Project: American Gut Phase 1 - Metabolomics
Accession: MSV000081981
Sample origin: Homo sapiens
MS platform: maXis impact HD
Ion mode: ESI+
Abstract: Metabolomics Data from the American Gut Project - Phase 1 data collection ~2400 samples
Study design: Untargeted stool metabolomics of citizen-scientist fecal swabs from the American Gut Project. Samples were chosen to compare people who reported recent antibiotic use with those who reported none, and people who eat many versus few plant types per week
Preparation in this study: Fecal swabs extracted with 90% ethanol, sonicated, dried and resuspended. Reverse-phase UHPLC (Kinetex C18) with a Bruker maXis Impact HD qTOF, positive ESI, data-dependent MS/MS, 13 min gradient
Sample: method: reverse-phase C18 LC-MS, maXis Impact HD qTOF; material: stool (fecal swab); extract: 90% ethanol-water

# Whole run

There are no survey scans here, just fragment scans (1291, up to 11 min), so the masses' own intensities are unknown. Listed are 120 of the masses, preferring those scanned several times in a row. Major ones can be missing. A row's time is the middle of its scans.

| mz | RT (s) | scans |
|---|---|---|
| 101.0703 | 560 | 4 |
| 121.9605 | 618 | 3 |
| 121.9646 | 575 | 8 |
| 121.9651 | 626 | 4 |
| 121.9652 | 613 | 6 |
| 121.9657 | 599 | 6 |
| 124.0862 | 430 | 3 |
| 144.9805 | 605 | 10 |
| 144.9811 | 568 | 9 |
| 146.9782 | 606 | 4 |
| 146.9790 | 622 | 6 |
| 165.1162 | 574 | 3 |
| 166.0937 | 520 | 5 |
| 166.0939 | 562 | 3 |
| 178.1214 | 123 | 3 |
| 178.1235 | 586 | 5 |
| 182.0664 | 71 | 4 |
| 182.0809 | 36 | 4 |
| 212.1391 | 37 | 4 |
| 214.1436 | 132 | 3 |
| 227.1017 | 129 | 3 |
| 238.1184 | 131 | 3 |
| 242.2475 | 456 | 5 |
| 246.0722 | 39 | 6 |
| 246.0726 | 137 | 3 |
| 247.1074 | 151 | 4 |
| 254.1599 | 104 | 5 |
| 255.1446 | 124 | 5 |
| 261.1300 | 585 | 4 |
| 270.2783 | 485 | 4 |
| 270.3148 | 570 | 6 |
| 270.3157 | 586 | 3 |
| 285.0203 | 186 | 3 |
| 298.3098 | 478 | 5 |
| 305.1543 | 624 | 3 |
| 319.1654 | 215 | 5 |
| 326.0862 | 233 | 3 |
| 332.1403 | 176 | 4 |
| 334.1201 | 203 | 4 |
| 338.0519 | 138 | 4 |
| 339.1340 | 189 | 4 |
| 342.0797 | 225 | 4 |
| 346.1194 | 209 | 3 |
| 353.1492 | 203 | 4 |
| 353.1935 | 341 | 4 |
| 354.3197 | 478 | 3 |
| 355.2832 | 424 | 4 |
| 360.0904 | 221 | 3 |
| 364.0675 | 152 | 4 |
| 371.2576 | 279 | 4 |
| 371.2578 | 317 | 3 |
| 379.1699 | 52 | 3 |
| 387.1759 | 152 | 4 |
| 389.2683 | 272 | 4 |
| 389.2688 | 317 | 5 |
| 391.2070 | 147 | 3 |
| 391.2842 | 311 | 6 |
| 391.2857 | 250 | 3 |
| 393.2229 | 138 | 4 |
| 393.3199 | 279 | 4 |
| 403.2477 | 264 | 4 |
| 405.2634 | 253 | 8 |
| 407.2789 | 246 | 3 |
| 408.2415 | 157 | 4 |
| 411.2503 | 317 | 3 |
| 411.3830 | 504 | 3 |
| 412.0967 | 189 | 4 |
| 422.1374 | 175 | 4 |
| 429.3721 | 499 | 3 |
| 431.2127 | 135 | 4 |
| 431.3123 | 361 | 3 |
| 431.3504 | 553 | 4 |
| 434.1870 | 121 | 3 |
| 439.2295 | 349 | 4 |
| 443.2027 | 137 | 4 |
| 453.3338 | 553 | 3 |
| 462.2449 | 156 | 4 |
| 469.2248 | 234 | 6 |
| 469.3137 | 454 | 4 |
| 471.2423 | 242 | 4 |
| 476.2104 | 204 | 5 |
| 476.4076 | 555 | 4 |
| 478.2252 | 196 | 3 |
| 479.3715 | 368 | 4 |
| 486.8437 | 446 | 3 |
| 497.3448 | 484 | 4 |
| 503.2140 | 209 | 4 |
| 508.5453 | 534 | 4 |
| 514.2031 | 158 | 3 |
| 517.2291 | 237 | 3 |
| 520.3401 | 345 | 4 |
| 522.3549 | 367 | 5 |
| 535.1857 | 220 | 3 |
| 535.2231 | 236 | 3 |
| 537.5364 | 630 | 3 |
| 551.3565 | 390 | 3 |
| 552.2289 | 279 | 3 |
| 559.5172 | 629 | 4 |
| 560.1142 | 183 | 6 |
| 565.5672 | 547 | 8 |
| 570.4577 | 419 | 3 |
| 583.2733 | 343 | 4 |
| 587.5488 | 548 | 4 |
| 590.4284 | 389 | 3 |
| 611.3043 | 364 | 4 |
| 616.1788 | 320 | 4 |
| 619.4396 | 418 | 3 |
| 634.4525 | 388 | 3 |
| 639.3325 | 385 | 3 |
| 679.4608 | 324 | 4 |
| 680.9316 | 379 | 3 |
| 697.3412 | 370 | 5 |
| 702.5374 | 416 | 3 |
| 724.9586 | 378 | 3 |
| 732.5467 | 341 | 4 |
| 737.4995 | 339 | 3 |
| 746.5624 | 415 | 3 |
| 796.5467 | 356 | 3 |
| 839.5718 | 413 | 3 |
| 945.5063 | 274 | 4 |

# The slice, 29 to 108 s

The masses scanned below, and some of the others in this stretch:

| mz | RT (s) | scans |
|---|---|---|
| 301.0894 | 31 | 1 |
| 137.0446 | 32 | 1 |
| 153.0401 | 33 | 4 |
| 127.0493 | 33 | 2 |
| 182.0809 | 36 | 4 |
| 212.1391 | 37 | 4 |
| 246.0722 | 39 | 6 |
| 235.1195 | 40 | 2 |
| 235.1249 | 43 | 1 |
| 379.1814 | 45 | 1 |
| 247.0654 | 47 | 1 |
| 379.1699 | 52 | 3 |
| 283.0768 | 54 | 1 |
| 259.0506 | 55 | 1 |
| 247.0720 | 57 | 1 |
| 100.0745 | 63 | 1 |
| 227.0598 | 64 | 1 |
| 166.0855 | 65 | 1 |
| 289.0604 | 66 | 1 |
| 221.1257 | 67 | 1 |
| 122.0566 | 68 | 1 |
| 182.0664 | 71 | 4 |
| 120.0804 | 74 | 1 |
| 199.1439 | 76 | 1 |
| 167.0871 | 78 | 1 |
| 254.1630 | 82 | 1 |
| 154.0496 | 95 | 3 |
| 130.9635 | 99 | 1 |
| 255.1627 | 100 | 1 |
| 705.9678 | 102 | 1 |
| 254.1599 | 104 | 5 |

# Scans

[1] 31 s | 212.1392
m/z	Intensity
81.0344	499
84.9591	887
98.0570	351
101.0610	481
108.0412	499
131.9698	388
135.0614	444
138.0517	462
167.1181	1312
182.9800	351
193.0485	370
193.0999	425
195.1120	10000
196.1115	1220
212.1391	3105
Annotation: The ion is C10H18N3O2+. This scan alone may not settle the call.
Possible structures (probability): O=C1C2CCCN2C(=O)C2CCCN12 as [M+NH4]+: 0.15; NCCCC1NC(=O)C2CCCN2C1=O as [M+H]+: 0.04; other: 0.81

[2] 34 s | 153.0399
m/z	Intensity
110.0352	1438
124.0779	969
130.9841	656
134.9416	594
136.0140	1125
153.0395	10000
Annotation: Best ion formula, uncertain: C5H5N4O2+.
Possible structures for C5H4N4O2 [M+H]+ (probability): Oxypurinol, O=c1nc2[nH][nH]cc-2c(=O)[nH]1: 0.48; other: 0.52

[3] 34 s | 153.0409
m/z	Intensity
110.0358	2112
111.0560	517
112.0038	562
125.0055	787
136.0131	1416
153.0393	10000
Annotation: Likely formula C5H4N4O2 ([M+H]+, ion C5H5N4O2+).

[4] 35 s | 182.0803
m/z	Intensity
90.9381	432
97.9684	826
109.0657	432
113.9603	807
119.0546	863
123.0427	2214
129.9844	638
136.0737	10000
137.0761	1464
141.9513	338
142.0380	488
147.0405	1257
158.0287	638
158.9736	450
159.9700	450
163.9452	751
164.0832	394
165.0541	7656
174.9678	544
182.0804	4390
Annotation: The ion is C9H12NO3+. This scan alone may not settle the call.

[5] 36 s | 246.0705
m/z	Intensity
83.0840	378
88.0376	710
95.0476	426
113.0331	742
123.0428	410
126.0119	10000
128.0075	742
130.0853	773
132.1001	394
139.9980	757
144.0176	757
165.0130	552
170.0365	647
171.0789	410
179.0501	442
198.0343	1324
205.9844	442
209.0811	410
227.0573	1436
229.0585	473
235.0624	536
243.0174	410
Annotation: Probably not a sample metabolite as such: iron adduct ion, FeC10H22OS+.

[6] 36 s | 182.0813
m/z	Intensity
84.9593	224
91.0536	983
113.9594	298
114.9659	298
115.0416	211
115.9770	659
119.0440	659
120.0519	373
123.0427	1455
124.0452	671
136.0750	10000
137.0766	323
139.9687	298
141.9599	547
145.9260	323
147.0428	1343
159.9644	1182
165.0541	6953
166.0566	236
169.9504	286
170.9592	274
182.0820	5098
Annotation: Putatively Tyrosine (C9H11NO3, [M+H]+): NC(Cc1ccc(O)cc1)C(=O)O

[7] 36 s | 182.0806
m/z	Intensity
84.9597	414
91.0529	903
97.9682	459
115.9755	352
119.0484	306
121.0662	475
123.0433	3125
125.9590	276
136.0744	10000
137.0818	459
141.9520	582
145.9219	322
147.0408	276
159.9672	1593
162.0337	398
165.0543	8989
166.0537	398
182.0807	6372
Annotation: Putatively Tyrosine (C9H11NO3, [M+H]+): NC(Cc1ccc(O)cc1)C(=O)O

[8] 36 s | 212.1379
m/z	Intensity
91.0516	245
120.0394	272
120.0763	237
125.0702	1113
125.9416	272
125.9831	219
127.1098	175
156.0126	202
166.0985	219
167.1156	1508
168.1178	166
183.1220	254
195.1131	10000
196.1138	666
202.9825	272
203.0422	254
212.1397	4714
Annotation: The ion is C10H18N3O2+. This scan alone may not settle the call.
Possible structures for C10H17N3O2 [M+H]+ (probability): NCCCC1NC(=O)C2CCCN2C1=O: 0.23; other: 0.77

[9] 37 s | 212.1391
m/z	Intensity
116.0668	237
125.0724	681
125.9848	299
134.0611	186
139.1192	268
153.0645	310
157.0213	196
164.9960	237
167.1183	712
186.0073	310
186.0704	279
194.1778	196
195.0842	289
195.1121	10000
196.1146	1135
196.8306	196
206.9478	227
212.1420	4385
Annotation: The ion is C10H18N3O2+. This scan alone may not settle the call.
Possible structures for C10H17N3O2 [M+H]+ (probability): NCCCC1NC(=O)C2CCCN2C1=O: 0.25; other: 0.75

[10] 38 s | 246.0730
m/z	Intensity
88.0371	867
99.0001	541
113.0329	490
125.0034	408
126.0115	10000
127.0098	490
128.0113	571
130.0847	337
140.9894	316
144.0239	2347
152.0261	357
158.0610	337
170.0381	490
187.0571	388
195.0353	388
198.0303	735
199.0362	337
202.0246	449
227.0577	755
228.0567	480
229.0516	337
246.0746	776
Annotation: Probably not a sample metabolite as such: iron adduct ion, FeC10H22OS+.

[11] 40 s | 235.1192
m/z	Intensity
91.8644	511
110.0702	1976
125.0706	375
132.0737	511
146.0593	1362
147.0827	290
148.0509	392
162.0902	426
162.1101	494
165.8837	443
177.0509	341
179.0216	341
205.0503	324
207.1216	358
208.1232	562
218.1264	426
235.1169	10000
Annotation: Likely Cyclo(his-pro), O=C1C(Cc2cnc[nH]2)N=C(O)C2CCCN12 (C11H14N4O2, [M+H]+).

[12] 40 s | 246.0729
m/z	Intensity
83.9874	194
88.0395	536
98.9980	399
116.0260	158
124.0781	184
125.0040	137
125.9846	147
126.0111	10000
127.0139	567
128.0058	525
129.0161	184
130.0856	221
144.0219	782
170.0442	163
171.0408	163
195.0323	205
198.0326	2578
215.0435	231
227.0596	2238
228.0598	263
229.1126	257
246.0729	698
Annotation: Probably not a sample metabolite as such: iron adduct ion, FeC10H22OS+.

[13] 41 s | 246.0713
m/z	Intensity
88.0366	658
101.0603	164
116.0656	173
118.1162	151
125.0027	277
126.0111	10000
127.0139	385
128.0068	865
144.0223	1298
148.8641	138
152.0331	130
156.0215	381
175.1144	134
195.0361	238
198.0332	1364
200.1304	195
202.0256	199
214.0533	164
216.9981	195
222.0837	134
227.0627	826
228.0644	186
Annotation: Probably not a sample metabolite as such: iron adduct ion, FeC10H22OS+.

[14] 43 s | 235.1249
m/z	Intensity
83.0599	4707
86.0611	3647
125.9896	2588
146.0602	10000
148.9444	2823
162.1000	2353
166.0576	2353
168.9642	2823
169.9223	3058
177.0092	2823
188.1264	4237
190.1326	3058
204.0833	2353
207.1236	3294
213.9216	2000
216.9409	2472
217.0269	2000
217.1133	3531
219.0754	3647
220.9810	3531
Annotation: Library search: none. Formula: undetermined. Mass differences fit H2O to 217.1133, CH5N to 204.0833. Low-mass fragments fit 83.0599 C4H7N2+.

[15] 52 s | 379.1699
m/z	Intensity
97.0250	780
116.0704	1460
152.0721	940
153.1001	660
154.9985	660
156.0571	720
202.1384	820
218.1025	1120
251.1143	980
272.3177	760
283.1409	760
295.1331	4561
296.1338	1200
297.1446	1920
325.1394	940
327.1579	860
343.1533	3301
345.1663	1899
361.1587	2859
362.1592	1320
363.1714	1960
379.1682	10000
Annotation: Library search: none. Formula: undetermined. Mass differences fit H2O to 361.1587. Low-mass fragments fit 116.0704 C5H10NO2+.

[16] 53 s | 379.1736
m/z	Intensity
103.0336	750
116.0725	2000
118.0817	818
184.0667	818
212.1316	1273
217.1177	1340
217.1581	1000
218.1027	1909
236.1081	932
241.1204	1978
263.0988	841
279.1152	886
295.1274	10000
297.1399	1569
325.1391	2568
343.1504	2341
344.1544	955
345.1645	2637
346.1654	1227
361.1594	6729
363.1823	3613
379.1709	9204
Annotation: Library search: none. Formula: undetermined. Mass differences fit 2 H2O to 343.1504.

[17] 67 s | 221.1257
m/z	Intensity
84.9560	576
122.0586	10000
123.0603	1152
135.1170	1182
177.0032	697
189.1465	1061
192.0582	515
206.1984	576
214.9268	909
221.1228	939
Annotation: The ion is C10H18N2NaO2+. This scan alone may not settle the call.

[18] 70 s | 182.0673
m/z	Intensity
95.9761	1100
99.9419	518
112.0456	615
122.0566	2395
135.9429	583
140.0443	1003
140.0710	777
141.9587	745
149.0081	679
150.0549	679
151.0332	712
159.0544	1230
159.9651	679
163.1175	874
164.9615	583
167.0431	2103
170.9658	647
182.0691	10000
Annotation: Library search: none. Formula: undetermined. Low-mass fragments fit 140.0710 C7H10NO2+, 140.0443 C5H6N3O2+.

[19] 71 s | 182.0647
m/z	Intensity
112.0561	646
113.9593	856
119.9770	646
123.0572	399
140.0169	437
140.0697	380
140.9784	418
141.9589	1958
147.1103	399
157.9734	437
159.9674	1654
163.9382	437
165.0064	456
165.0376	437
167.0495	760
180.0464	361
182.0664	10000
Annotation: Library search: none. Formula: undetermined. Mass differences fit NH3 to 165.0376, C3H6 to 140.0169.

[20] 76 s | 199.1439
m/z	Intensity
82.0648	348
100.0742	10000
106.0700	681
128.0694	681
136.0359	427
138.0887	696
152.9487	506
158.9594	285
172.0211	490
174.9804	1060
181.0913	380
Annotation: Best ion formula, uncertain: C10H19N2O2+. Some main peaks are unassigned, so the spectrum may be mixed.

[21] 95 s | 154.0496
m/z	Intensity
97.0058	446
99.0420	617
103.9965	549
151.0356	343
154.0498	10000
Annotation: Best ion formula, uncertain: C7H8NO3+.

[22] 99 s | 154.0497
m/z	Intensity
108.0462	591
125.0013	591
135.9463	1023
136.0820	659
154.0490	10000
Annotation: Best ion formula, uncertain: C7H8NO3+.

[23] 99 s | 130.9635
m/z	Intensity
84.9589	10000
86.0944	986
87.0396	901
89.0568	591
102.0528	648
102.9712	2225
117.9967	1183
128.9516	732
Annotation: Reads as inorganic or metal-containing ion.

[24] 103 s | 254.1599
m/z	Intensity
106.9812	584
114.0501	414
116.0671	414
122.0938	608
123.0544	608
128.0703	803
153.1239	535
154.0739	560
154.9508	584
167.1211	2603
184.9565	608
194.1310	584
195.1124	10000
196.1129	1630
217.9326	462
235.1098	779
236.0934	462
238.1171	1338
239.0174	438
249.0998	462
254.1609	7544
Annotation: Tentatively Verpacamide A, NC(N)=NCCCC1NC(=O)C2CCCN2C1=O or a related isomer (C11H19N5O2, [M+H]+). Class: Carboxylic acids and derivatives. This scan alone may not settle the call.

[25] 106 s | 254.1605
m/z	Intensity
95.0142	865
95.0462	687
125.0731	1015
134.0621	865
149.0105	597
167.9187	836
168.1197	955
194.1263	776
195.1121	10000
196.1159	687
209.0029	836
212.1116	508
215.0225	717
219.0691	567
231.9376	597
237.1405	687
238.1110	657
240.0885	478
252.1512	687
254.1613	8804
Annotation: Tentatively Verpacamide A, NC(N)=NCCCC1NC(=O)C2CCCN2C1=O or a related isomer (C11H19N5O2, [M+H]+). Class: Carboxylic acids and derivatives. This scan alone may not settle the call.

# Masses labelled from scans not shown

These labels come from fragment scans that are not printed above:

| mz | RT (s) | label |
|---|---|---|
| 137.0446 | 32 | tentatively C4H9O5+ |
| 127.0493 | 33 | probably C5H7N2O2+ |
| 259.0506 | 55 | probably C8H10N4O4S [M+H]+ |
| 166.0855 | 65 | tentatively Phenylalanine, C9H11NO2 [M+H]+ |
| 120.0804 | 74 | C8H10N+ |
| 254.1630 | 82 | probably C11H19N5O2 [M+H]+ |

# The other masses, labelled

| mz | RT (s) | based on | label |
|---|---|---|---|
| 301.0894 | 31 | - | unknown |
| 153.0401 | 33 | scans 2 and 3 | probably C5H4N4O2 [M+H]+ |
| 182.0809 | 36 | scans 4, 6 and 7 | putatively Tyrosine, C9H11NO3 [M+H]+ |
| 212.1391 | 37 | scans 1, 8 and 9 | probably C10H18N3O2+ |
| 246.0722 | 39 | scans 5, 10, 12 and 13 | probably an iron adduct ion |
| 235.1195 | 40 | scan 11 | likely Cyclo(his-pro), C11H14N4O2 [M+H]+ |
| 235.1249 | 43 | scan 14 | unknown |
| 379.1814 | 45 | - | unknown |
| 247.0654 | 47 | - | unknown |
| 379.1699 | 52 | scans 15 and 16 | unknown |
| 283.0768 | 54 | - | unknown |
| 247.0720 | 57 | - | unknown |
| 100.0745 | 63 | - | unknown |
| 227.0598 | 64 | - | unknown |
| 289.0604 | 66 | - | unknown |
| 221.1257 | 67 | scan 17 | probably C10H18N2NaO2+ |
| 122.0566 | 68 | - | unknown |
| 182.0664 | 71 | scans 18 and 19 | unknown |
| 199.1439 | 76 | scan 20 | tentatively C10H19N2O2+ (the spectrum may be mixed) |
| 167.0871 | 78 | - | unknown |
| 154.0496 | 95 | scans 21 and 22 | tentatively C7H8NO3+ |
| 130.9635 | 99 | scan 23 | probably an inorganic or metal-containing ion |
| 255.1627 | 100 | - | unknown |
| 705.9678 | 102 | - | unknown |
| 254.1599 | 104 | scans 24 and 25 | tentatively Verpacamide A or an isomer, C11H19N5O2 [M+H]+ |